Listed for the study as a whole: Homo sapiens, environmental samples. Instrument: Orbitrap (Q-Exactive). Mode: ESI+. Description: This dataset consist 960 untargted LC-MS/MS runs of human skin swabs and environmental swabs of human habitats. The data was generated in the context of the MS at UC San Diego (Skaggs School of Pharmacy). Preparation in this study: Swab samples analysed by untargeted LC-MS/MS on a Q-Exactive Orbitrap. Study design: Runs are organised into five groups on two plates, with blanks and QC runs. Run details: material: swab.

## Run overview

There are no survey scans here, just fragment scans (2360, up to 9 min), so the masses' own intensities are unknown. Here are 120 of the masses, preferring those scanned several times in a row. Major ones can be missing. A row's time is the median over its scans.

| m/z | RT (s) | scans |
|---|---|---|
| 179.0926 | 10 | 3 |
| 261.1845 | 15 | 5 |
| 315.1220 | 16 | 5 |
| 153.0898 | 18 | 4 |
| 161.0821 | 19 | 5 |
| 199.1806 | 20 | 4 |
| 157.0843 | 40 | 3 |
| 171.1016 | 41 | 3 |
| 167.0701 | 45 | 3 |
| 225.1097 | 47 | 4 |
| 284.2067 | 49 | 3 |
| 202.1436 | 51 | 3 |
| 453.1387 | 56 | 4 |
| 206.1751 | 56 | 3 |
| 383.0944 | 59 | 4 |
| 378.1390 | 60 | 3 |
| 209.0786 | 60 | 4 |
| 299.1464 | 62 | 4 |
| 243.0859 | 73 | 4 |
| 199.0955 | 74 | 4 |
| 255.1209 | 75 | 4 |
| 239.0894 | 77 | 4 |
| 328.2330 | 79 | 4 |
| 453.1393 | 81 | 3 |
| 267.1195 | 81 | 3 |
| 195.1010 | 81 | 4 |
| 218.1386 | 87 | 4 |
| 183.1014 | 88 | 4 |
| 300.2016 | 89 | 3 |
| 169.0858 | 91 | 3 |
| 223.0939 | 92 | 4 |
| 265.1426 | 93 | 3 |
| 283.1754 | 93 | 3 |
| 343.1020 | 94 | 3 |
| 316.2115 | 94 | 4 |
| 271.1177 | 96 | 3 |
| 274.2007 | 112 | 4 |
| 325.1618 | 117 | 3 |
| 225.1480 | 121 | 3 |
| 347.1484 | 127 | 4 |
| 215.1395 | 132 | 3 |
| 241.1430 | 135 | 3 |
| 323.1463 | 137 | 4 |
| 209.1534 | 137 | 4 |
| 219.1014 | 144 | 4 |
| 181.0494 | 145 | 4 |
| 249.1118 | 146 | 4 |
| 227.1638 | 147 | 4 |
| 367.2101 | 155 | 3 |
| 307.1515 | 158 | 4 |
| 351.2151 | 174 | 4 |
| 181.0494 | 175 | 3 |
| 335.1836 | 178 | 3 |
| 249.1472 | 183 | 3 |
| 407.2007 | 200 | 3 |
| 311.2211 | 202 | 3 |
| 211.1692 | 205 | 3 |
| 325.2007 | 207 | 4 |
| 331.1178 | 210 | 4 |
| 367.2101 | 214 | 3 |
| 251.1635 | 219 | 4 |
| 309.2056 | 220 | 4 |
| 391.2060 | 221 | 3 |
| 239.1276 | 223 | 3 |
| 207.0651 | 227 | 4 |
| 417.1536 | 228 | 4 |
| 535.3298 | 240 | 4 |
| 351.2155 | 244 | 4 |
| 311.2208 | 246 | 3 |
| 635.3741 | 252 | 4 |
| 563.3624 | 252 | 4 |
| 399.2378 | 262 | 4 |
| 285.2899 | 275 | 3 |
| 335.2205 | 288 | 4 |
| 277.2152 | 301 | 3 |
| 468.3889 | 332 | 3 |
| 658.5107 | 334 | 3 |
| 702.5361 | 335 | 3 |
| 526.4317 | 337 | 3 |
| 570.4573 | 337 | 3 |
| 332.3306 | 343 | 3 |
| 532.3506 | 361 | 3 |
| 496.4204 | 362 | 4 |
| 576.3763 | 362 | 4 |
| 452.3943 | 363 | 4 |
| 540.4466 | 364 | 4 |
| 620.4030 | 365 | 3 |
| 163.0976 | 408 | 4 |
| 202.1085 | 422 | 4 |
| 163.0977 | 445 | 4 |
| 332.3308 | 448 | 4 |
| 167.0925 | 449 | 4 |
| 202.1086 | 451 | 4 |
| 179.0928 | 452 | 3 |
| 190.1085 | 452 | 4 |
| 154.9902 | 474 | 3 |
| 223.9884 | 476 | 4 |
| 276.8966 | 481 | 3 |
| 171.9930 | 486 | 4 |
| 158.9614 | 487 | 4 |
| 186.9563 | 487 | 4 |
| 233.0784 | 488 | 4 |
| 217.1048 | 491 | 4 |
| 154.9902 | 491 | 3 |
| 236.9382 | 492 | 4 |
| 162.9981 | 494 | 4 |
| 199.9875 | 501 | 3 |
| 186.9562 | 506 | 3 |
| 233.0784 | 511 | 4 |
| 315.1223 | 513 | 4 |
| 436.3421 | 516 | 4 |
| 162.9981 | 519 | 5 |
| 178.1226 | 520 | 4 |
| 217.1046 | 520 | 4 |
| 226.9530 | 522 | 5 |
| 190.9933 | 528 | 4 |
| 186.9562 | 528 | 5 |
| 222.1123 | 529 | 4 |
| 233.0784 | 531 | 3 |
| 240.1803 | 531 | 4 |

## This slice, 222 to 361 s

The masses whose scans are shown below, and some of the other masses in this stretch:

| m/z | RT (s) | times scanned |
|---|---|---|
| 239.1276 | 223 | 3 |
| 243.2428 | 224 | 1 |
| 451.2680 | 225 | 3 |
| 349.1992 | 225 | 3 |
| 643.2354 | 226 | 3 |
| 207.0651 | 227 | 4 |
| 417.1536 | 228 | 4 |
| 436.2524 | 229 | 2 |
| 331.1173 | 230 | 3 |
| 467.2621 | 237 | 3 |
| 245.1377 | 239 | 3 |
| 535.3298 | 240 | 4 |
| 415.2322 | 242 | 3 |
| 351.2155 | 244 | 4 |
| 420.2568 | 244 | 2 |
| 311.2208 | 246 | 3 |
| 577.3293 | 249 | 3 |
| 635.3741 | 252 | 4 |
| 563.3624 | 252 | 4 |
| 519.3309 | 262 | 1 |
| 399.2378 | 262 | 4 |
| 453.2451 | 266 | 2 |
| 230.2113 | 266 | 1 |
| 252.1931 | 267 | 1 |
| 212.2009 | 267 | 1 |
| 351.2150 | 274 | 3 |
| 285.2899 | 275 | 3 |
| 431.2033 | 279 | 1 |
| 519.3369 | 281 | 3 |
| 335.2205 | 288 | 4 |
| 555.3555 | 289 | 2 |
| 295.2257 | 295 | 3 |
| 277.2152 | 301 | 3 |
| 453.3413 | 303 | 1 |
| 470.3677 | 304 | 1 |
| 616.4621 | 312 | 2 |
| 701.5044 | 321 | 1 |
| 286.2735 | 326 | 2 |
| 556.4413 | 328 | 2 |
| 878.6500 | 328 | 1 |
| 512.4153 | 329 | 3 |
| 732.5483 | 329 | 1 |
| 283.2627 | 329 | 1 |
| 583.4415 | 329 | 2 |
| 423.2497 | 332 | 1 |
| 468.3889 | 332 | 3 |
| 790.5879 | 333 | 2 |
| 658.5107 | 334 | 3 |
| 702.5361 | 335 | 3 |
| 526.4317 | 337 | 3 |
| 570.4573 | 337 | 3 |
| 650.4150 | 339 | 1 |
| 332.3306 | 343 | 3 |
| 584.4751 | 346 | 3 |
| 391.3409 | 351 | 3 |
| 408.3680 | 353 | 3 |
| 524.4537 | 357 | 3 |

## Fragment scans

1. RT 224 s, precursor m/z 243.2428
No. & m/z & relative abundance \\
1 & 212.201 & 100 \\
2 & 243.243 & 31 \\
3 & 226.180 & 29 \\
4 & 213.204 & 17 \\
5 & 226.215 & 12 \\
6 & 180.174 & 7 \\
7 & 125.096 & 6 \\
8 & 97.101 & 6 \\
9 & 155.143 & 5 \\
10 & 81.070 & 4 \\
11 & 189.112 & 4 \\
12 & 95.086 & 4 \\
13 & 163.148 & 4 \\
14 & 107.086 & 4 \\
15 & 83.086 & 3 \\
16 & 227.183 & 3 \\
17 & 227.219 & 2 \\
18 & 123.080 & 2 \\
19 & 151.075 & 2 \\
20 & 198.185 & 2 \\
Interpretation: Likely formula C14H30N2O ([M+H]+, ion C14H31N2O+). Confidence 0.99.
Peak assignments: 243.243 C14H31N2O+ (precursor); 212.201 C13H26NO+ loss of CH5N; 180.174 C12H22N+; 155.143 C10H19O+ loss of C4H12N2; 97.101 C7H13+; 95.086 C7H11+; 81.070 C6H9+

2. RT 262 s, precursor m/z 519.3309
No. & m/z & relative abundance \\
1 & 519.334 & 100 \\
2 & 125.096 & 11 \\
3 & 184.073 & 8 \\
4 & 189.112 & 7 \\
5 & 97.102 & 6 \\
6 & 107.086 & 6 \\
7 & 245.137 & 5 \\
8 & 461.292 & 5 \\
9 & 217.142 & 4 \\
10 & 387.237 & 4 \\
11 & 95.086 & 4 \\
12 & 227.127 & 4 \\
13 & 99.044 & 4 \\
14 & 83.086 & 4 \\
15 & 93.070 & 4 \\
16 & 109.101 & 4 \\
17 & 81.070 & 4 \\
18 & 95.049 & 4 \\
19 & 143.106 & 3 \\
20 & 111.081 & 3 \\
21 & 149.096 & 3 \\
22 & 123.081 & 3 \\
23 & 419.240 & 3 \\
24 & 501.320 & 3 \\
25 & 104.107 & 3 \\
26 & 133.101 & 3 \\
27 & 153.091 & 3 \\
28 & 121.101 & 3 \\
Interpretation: Best formula C30H46O7 as [M+H]+; not identified further.
Peak assignments: 519.334 C30H47O7+ (precursor); 501.320 C30H45O6+ loss of H2O; 461.292 C27H41O6+ loss of C3H6O; 387.237 C20H35O7+; 227.127 C12H19O4+; 189.112 C9H17O4+; 153.091 C9H13O2+; 149.096 C10H13O+; 143.106 C8H15O2+; 133.101 C10H13+; 121.101 C9H13+; 111.081 C7H11O+; 109.101 C8H13+; 107.086 C8H11+; 99.044 C5H7O2+; 97.102 C7H13+; 95.086 C7H11+; 95.049 C6H7O+; 93.070 C7H9+; 83.086 C6H11+; 81.070 C6H9+

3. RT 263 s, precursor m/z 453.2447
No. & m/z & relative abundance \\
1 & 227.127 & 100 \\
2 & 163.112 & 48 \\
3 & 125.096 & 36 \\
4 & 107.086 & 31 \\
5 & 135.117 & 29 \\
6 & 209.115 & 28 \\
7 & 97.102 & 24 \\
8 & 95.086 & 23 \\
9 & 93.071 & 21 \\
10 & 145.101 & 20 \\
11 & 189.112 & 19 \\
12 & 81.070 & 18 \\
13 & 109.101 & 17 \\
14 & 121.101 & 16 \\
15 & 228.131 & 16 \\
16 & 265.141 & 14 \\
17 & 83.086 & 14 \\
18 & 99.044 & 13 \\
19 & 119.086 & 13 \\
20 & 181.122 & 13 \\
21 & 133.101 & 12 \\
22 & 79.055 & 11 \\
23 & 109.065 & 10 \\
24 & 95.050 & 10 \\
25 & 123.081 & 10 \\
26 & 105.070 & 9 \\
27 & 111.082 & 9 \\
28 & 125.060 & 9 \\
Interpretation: Ion formula C22H38NaO8+; adduct and structure open. This ion alone may not settle the call. Confidence 0.91.
Peak assignments: 265.141 C13H22NaO4+; 227.127 C12H19O4+; 209.115 C10H18NaO3+; 189.112 C9H17O4+; 181.122 C11H17O2+; 163.112 C11H15O+; 145.101 C11H13+; 135.117 C10H15+; 133.101 C10H13+; 125.060 C7H9O2+; 121.101 C9H13+; 119.086 C9H11+; 109.101 C8H13+; 109.065 C7H9O+; 107.086 C8H11+; 105.070 C8H9+; 99.044 C5H7O2+; 97.102 C7H13+; 95.086 C7H11+; 95.050 C6H7O+; 83.086 C6H11+; 81.070 C6H9+; 79.055 C6H7+

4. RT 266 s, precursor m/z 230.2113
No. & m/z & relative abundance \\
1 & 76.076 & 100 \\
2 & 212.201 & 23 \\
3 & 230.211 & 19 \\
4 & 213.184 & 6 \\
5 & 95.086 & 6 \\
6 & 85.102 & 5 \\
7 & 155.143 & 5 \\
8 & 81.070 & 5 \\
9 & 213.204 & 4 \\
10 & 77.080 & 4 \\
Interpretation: [M+H]+ of C13H27NO2; best candidate, uncertain: N-(2-hydroxypropyl)decanamide, CCCCCCCCCC(=O)NCC(C)O. Confidence 0.52. Class: Fatty Acyls.
Possible structures for C13H27NO2 [M+H]+ (probability): N-(2-hydroxypropyl)decanamide, CCCCCCCCCC(=O)NCC(C)O (0.52); something else (0.48)
Peak assignments: 230.211 C13H28NO2+ (precursor); 213.184 C13H25O2+ loss of NH3; 212.201 C13H26NO+ loss of H2O; 155.143 C10H19O+ loss of C3H9NO; 95.086 C7H11+; 85.102 C6H13+; 81.070 C6H9+; 76.076 C3H10NO+

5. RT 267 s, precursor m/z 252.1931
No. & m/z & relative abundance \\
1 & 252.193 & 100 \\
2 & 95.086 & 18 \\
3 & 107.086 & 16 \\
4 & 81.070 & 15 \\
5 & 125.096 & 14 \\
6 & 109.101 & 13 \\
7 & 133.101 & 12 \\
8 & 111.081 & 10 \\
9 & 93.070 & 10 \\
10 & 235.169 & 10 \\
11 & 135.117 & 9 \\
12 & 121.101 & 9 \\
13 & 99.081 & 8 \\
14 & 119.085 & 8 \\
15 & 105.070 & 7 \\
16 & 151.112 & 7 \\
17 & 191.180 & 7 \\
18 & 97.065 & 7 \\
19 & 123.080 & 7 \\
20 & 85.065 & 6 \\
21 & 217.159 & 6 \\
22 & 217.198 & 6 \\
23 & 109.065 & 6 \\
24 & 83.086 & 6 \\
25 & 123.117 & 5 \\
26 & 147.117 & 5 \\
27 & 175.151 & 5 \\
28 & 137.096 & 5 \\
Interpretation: Elutes with scan 4, and the two masses fit one molecule, C13H27NO2, as [M+H]+ there and [M+Na]+ here. The ion is then C13H27NNaO2+.
Peak assignments: 252.193 C13H27NNaO2+ (precursor); 151.112 C10H15O+; 147.117 C11H15+; 137.096 C9H13O+; 135.117 C10H15+; 133.101 C10H13+; 123.117 C9H15+; 121.101 C9H13+; 119.085 C9H11+; 111.081 C7H11O+; 109.101 C8H13+; 109.065 C7H9O+; 107.086 C8H11+; 105.070 C8H9+; 99.081 C6H11O+; 97.065 C6H9O+; 95.086 C7H11+; 93.070 C7H9+; 85.065 C5H9O+; 83.086 C6H11+; 81.070 C6H9+

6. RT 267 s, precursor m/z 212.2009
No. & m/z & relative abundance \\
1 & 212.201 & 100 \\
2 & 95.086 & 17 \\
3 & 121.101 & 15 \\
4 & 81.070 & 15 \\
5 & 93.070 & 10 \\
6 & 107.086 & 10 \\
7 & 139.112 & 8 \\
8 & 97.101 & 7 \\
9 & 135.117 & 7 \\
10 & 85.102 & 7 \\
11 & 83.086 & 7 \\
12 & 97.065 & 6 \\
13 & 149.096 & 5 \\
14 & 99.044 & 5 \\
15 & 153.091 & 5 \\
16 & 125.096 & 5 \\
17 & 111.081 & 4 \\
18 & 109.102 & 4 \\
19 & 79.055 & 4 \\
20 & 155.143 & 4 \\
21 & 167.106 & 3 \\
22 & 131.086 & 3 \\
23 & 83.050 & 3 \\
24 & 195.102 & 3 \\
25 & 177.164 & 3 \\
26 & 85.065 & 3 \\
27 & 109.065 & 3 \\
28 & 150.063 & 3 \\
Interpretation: Ion formula C13H26NO+; adduct and structure open. Confidence 0.99.
Peak assignments: 212.201 C13H26NO+ (precursor); 177.164 C13H21+ loss of H2O + NH3; 155.143 C10H19O+ loss of C3H7N; 139.112 C9H15O+ loss of C4H11N; 135.117 C10H15+; 111.081 C7H11O+; 109.102 C8H13+; 109.065 C7H9O+; 107.086 C8H11+; 97.101 C7H13+; 97.065 C6H9O+; 95.086 C7H11+; 93.070 C7H9+; 85.102 C6H13+; 85.065 C5H9O+; 83.086 C6H11+; 83.050 C5H7O+; 81.070 C6H9+; 79.055 C6H7+

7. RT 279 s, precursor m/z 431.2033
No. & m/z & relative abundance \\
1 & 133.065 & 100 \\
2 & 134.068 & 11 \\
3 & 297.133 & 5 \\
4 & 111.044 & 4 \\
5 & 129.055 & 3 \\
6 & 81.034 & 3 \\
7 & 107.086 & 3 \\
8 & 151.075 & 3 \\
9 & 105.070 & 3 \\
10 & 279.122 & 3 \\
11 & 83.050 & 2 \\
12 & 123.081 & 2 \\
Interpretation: Likely formula C24H30O7 ([M+H]+, ion C24H31O7+). Confidence 0.92. Class: Benzene and substituted derivatives.
Peak assignments: 297.133 C15H21O6+; 133.065 C9H9O+

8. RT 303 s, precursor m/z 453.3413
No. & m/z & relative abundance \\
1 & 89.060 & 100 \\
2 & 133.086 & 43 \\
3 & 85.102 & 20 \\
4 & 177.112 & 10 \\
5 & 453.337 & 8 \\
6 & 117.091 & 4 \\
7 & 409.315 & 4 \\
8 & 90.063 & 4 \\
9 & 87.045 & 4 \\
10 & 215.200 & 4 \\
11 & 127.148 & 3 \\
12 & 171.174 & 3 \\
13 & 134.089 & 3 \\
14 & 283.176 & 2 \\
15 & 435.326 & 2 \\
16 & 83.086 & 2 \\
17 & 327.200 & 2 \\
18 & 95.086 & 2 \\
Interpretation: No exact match. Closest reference: Laureth-5, CCCCCCCCCCCCOCCOCCOCCOCCOCCO ([M+H]+ 407.3367), shifted by +46.0055 (+CH2O2). Ion C23H49O8+, neutral C23H48O8. Treat the relationship as a lead only.
Peak assignments: 453.337 C23H49O8+ (precursor); 215.200 C13H27O2+; 177.112 C8H17O4+; 133.086 C6H13O3+; 127.148 C9H19+; 117.091 C6H13O2+; 89.060 C4H9O2+; 87.045 C4H7O2+; 85.102 C6H13+; 83.086 C6H11+

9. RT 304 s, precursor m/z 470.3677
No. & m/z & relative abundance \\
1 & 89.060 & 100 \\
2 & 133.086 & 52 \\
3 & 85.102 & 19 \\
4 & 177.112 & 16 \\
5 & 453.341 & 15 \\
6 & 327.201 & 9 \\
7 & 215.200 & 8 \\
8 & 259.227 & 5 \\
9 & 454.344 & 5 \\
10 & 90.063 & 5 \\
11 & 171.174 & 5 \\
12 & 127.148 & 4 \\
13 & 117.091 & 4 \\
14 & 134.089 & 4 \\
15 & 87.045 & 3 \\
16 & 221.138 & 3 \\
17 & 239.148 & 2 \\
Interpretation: Elutes with scan 8, and together they fit one molecule, C23H48O8, as [M+H]+ there and [M+NH4]+ here. [M+NH4]+ of C23H48O8; best candidate, uncertain: CCCCCCCCCOCCOCCOCCOCCOCCOCCOCCO. Confidence 0.62. Class: Organooxygen compounds.
Possible structures for C23H48O8 [M+NH4]+ (probability): CCCCCCCCCOCCOCCOCCOCCOCCOCCOCCO (0.62); something else (0.38)
Peak assignments: 453.341 C23H49O8+ loss of NH3; 327.201 C14H31O8+; 215.200 C13H27O2+; 177.112 C8H17O4+; 171.174 C11H23O+; 133.086 C6H13O3+; 127.148 C9H19+; 117.091 C6H13O2+; 89.060 C4H9O2+; 85.102 C6H13+

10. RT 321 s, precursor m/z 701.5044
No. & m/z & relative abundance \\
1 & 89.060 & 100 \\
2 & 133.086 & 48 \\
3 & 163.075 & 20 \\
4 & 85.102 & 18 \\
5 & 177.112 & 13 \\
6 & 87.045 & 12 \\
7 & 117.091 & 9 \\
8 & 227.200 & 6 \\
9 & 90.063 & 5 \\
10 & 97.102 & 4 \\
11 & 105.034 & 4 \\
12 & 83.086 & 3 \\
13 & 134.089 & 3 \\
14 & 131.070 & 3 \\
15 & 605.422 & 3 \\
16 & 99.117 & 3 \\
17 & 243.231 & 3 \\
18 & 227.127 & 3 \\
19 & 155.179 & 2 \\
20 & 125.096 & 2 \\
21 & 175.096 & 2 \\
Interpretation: Ion formula C35H73O13+; adduct and structure open. Confidence 0.99. Class: Organooxygen compounds.
Peak assignments: 227.200 C14H27O2+; 177.112 C8H17O4+; 163.075 C10H11O2+; 133.086 C6H13O3+; 117.091 C6H13O2+; 105.034 C7H5O+; 97.102 C7H13+; 89.060 C4H9O2+; 87.045 C4H7O2+; 85.102 C6H13+

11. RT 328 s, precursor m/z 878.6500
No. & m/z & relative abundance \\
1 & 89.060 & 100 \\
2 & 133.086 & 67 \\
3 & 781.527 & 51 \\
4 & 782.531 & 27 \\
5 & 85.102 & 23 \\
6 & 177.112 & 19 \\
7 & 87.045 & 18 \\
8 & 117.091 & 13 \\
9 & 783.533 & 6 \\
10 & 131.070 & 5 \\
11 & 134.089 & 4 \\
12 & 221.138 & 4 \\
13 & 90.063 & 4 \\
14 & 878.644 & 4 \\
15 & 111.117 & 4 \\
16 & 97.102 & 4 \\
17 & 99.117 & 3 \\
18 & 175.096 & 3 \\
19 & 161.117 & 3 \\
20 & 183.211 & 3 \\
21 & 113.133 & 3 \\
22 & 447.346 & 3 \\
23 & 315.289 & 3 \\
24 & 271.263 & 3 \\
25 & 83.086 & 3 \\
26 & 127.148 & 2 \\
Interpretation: Low-mass fragments fit 133.086 C6H13O3+, 131.070 C6H11O3+, 117.091 C6H13O2+, 89.060 C4H9O2+, 87.045 C4H7O2+, 85.102 C6H13+. Commonly read as 133.086 (polyethylene glycol unit), 89.060 (polyethylene glycol unit), though other structures fit.

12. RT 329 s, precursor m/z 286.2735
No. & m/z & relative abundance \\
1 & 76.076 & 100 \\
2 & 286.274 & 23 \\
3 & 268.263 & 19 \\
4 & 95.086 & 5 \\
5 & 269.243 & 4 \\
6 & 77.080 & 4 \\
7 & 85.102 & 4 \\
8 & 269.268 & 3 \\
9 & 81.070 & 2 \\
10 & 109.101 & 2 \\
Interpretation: Tentatively N-(2-hydroxypropyl)tetradecanamide, CCCCCCCCCCCCCC(=O)NCC(C)O or a related isomer (C17H35NO2, [M+H]+). Confidence 0.63. Class: Fatty Acyls.
Peak assignments: 286.274 C17H36NO2+ (precursor); 268.263 C17H34NO+ loss of H2O; 95.086 C7H11+; 76.076 C3H10NO+

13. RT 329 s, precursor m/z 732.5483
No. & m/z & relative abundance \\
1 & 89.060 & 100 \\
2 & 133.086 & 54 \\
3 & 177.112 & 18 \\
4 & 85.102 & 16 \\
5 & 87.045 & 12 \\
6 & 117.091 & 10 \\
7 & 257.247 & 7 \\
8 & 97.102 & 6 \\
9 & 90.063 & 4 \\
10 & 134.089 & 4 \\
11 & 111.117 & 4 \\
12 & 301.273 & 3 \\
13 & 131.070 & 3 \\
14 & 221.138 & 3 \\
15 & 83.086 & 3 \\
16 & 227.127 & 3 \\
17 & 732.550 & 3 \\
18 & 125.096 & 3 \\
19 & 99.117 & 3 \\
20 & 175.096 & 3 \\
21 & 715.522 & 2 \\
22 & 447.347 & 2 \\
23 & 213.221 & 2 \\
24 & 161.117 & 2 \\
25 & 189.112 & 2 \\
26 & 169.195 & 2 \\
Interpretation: Tentatively CCCCCCCCCCCCOCCOCCOCCOCCOCCOCCOCCOCCOCCOCCOCCOCCO or a related isomer (C36H74O13, [M+NH4]+). Confidence 0.54. Class: Organooxygen compounds.
Peak assignments: 732.550 C36H78NO13+ (precursor); 257.247 C16H33O2+; 177.112 C8H17O4+; 133.086 C6H13O3+; 117.091 C6H13O2+; 97.102 C7H13+; 89.060 C4H9O2+; 87.045 C4H7O2+; 85.102 C6H13+

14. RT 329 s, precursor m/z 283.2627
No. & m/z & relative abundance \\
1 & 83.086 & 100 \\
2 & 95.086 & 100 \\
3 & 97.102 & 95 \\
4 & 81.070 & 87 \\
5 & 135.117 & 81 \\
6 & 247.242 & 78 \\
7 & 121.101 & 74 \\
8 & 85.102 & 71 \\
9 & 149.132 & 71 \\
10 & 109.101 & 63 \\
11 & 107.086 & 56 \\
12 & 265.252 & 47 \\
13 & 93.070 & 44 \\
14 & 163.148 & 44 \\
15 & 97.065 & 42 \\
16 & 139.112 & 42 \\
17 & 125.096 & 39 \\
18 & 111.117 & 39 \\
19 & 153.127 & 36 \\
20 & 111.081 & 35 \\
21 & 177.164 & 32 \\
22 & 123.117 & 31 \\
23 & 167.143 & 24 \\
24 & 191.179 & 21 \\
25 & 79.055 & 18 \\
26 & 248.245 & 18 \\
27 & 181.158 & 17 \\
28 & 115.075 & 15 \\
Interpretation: Likely formula C18H34O2 ([M+H]+, ion C18H35O2+). Confidence 0.87. Class: Fatty Acyls.
Peak assignments: 265.252 C18H33O+ loss of H2O; 247.242 C18H31+ loss of 2 H2O; 181.158 C12H21O+; 167.143 C11H19O+; 153.127 C10H17O+; 149.132 C11H17+; 139.112 C9H15O+; 135.117 C10H15+; 123.117 C9H15+; 121.101 C9H13+; 115.075 C6H11O2+; 111.117 C8H15+; 111.081 C7H11O+; 109.101 C8H13+; 107.086 C8H11+; 97.102 C7H13+; 97.065 C6H9O+; 95.086 C7H11+; 93.070 C7H9+; 85.102 C6H13+; 83.086 C6H11+; 81.070 C6H9+; 79.055 C6H7+

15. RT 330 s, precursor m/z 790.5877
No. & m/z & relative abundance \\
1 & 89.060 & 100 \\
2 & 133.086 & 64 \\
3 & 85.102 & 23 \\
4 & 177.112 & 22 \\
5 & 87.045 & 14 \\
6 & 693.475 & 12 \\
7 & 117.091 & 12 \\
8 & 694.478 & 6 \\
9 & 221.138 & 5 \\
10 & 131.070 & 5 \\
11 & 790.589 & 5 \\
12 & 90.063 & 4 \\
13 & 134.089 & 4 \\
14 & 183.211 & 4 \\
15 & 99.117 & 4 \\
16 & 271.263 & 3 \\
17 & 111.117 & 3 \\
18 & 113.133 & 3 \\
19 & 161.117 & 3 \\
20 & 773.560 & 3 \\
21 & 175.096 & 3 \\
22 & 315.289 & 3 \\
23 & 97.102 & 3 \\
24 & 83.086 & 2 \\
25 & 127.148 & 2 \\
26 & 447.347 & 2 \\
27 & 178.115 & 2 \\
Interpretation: Likely formula C39H80O14 ([M+NH4]+, ion C39H84NO14+). Confidence 0.83.
Possible structures for C39H80O14 [M+NH4]+ (probability): CCCCCCCCCCCCCOCCOCCOCCOCCOCCOCCOCCOCCOCCOCCOCCOCCOCCO (0.45); CC(C)CCCCCCCCCCOCCOCCOCCOCCOCCOCCOCCOCCOCCOCCOCCOCCOCCO (0.05); something else (0.50)
Peak assignments: 790.589 C39H84NO14+ (precursor); 221.138 C10H21O5+; 177.112 C8H17O4+; 133.086 C6H13O3+; 131.070 C6H11O3+; 117.091 C6H13O2+; 89.060 C4H9O2+; 87.045 C4H7O2+; 85.102 C6H13+

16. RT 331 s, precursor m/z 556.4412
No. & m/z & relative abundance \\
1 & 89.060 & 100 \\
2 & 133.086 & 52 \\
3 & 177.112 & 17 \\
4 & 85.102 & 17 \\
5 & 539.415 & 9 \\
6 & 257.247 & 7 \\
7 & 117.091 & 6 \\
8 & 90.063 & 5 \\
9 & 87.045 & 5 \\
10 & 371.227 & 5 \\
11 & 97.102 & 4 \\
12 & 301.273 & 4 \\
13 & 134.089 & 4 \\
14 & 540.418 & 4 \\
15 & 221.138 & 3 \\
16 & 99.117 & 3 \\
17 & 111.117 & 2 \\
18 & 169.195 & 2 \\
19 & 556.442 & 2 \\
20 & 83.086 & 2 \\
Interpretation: Tentatively Octaethylene glycol monododecyl ether, CCCCCCCCCCCCOCCOCCOCCOCCOCCOCCOCCOCCO or a related isomer (C28H58O9, [M+NH4]+). Confidence 0.58. Class: Organooxygen compounds.
Peak assignments: 556.442 C28H62NO9+ (precursor); 539.415 C28H59O9+ loss of NH3; 371.227 C16H35O9+; 301.273 C18H37O3+; 257.247 C16H33O2+; 177.112 C8H17O4+; 133.086 C6H13O3+; 117.091 C6H13O2+; 97.102 C7H13+; 89.060 C4H9O2+; 87.045 C4H7O2+; 85.102 C6H13+

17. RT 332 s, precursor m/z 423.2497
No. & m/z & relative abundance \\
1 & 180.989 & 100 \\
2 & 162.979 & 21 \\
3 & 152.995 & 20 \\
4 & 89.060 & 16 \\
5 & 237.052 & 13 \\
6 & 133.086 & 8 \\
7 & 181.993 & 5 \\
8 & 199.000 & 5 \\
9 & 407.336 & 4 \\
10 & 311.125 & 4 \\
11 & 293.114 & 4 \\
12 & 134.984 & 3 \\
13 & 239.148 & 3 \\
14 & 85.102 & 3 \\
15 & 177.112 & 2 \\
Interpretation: [M+H]+ of C20H39O7P; best candidate, uncertain: dibutyl 2-dibutoxyphosphorylbutanedioate, CCCCOC(=O)CC(C(=O)OCCCC)P(=O)(OCCCC)OCCCC. Confidence 0.54.
Possible structures for C20H39O7P [M+H]+ (probability): dibutyl 2-dibutoxyphosphorylbutanedioate, CCCCOC(=O)CC(C(=O)OCCCC)P(=O)(OCCCC)OCCCC (0.54); something else (0.46)
Peak assignments: 237.052 C8H14O6P+; 199.000 C4H8O7P+; 180.989 C4H6O6P+; 162.979 C4H4O5P+; 152.995 C3H6O5P+; 133.086 C6H13O3+; 89.060 C4H9O2+

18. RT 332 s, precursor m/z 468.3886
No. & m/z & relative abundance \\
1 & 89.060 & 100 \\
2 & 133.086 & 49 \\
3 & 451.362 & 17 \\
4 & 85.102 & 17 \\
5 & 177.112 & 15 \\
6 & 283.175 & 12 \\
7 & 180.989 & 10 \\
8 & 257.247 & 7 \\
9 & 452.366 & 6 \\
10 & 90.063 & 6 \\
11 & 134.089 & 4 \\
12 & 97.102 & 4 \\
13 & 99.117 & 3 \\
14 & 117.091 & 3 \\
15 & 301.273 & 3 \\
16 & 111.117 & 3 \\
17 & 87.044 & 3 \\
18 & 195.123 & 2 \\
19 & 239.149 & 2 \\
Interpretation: Likely formula C24H50O7 ([M+NH4]+, ion C24H54NO7+). Confidence 0.80. Class: Organooxygen compounds.
Possible structures for C24H50O7 [M+NH4]+ (probability): Hexaethylene glycol monododecyl ether, CCCCCCCCCCCCOCCOCCOCCOCCOCCOCCO (0.38); CCCCCCCCCCC(C)OCCOCCOCCOCCOCCOCCO (in silico) (0.05); something else (0.57)
Peak assignments: 451.362 C24H51O7+ loss of NH3; 283.175 C12H27O7+; 257.247 C16H33O2+; 85.102 C6H13+

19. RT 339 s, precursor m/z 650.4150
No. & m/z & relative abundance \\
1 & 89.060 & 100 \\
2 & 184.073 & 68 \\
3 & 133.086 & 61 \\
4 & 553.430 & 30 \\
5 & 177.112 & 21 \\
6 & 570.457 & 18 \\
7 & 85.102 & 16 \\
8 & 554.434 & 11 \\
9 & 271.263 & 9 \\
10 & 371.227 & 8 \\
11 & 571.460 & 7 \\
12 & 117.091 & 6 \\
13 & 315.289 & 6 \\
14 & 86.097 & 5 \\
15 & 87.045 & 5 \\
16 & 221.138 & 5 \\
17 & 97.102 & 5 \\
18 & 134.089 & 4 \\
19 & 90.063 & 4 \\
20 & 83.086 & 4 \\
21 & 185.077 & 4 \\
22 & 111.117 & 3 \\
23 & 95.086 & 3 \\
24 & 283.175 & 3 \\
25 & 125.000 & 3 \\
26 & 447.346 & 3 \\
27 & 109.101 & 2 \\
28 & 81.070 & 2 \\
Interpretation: ether phosphatidylcholine; PC O-28:7; C36H60NO7P; [M+H]+.
Peak assignments: 315.289 C19H39O3+; 271.263 C17H35O2+; 184.073 C5H15NO4P+; 117.091 C6H13O2+; 97.102 C7H13+; 87.045 C4H7O2+; 86.097 C5H12N+; 85.102 C6H13+

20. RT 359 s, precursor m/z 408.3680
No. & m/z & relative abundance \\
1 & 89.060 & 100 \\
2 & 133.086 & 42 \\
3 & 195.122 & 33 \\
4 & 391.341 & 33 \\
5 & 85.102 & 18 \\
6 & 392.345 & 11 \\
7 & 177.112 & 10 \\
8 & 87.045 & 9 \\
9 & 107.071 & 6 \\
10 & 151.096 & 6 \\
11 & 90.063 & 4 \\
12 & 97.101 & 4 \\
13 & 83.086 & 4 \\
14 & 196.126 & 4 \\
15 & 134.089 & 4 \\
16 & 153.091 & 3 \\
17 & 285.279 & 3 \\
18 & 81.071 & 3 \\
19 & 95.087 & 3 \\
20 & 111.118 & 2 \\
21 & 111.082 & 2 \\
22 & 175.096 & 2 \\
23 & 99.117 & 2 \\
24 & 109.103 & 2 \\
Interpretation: Tentatively 2-[2-[2-(2-tetradecoxyethoxy)ethoxy]ethoxy]ethanol, CCCCCCCCCCCCCCOCCOCCOCCOCCO or a related isomer (C22H46O5, [M+NH4]+). Confidence 0.69. Class: Organooxygen compounds.
Peak assignments: 391.341 C22H47O5+ loss of NH3; 195.122 C8H19O5+; 151.096 C6H15O4+; 107.071 C4H11O3+; 97.101 C7H13+; 87.045 C4H7O2+; 85.102 C6H13+

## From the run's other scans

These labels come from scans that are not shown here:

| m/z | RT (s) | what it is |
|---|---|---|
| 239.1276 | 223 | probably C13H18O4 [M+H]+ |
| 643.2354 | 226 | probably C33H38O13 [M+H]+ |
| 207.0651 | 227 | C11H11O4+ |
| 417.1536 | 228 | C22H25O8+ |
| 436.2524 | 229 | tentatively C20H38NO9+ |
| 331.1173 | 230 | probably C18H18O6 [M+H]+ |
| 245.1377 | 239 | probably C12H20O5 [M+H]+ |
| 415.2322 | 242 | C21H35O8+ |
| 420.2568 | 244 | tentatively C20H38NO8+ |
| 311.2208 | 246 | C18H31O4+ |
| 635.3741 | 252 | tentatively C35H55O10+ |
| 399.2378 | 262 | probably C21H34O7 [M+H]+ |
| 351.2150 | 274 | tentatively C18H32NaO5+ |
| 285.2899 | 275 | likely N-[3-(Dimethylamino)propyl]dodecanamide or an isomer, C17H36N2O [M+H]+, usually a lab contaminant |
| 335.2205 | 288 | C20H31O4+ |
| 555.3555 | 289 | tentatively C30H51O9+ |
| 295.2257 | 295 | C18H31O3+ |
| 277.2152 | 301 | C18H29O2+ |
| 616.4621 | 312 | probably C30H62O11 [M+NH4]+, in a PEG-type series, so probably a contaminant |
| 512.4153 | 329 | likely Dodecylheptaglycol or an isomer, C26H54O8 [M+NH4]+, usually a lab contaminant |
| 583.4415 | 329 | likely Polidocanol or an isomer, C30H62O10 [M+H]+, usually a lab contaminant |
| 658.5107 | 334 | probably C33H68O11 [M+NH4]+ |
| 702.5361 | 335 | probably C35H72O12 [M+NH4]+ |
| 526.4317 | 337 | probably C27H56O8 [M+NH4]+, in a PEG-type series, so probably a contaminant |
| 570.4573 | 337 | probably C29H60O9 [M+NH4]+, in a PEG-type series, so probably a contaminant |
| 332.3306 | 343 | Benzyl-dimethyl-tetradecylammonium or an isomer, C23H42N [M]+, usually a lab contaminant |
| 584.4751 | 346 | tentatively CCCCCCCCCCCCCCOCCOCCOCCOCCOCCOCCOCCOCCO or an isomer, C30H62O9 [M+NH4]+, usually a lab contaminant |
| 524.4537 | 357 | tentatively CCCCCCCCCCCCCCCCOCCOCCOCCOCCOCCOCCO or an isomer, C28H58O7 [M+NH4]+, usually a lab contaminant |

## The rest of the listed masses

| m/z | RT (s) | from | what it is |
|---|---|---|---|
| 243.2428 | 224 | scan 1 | probably C14H30N2O [M+H]+ |
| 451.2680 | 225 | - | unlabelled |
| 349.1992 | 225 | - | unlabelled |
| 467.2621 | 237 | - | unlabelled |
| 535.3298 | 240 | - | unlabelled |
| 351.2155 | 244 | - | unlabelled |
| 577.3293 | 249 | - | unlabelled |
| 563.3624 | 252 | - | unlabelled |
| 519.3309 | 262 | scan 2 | probably C30H46O7 [M+H]+ |
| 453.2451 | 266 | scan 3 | probably C22H38NaO8+ |
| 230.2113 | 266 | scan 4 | tentatively N-(2-hydroxypropyl)decanamide, C13H27NO2 [M+H]+ |
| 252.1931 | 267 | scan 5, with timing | probably [M+Na]+ of the molecule that gives 230.2113 (tentatively N-(2-hydroxypropyl)decanamide) |
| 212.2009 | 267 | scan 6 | C13H26NO+ |
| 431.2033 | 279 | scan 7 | probably C24H30O7 [M+H]+ |
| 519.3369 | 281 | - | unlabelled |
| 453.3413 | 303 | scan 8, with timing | probably [M+H]+ of the molecule that gives 470.3677 (tentatively CCCCCCCCCOCCOCCOCCOCCOCCOCCOCCO), usually a lab contaminant |
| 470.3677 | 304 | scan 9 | tentatively CCCCCCCCCOCCOCCOCCOCCOCCOCCOCCO, C23H48O8 [M+NH4]+, usually a lab contaminant |
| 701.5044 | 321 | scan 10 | C35H73O13+, in a PEG-type series, so probably a contaminant |
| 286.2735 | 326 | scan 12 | tentatively N-(2-hydroxypropyl)tetradecanamide or an isomer, C17H35NO2 [M+H]+, usually a lab contaminant |
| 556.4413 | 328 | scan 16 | tentatively Octaethylene glycol monododecyl ether or an isomer, C28H58O9 [M+NH4]+, usually a lab contaminant |
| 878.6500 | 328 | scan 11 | unlabelled |
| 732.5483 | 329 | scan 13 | tentatively CCCCCCCCCCCCOCCOCCOCCOCCOCCOCCOCCOCCOCCOCCOCCOCCO or an isomer, C36H74O13 [M+NH4]+, usually a lab contaminant |
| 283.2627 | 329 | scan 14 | probably C18H34O2 [M+H]+ |
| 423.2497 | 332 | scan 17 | tentatively dibutyl 2-dibutoxyphosphorylbutanedioate, C20H39O7P [M+H]+, usually a lab contaminant |
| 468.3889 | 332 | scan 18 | probably C24H50O7 [M+NH4]+, in a PEG-type series, so probably a contaminant |
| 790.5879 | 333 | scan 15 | probably C39H80O14 [M+NH4]+ |
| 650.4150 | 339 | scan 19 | PC O-28:7, C36H60NO7P [M+H]+ |
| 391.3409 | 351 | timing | probably [M+H]+ of the molecule that gives 408.3680 (C22H46O5), usually a lab contaminant |
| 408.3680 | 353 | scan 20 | tentatively 2-[2-[2-(2-tetradecoxyethoxy)ethoxy]ethoxy]ethanol or an isomer, C22H46O5 [M+NH4]+, usually a lab contaminant |

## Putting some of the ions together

- At 266 s, 2 masses probably come from one molecule, tentatively N-(2-hydroxypropyl)decanamide (C13H27NO2): 230.2113 [M+H]+ and 252.1931 [M+Na]+.
- At 304 s, 2 masses probably come from one molecule, tentatively CCCCCCCCCOCCOCCOCCOCCOCCOCCOCCO (C23H48O8), usually a lab contaminant: 470.3677 [M+NH4]+ and 453.3413 [M+H]+.
- At 353 s, 2 masses probably come from one molecule, tentatively 2-[2-[2-(2-tetradecoxyethoxy)ethoxy]ethoxy]ethanol or an isomer (C22H46O5), usually a lab contaminant: 408.3680 [M+NH4]+ and 391.3409 [M+H]+.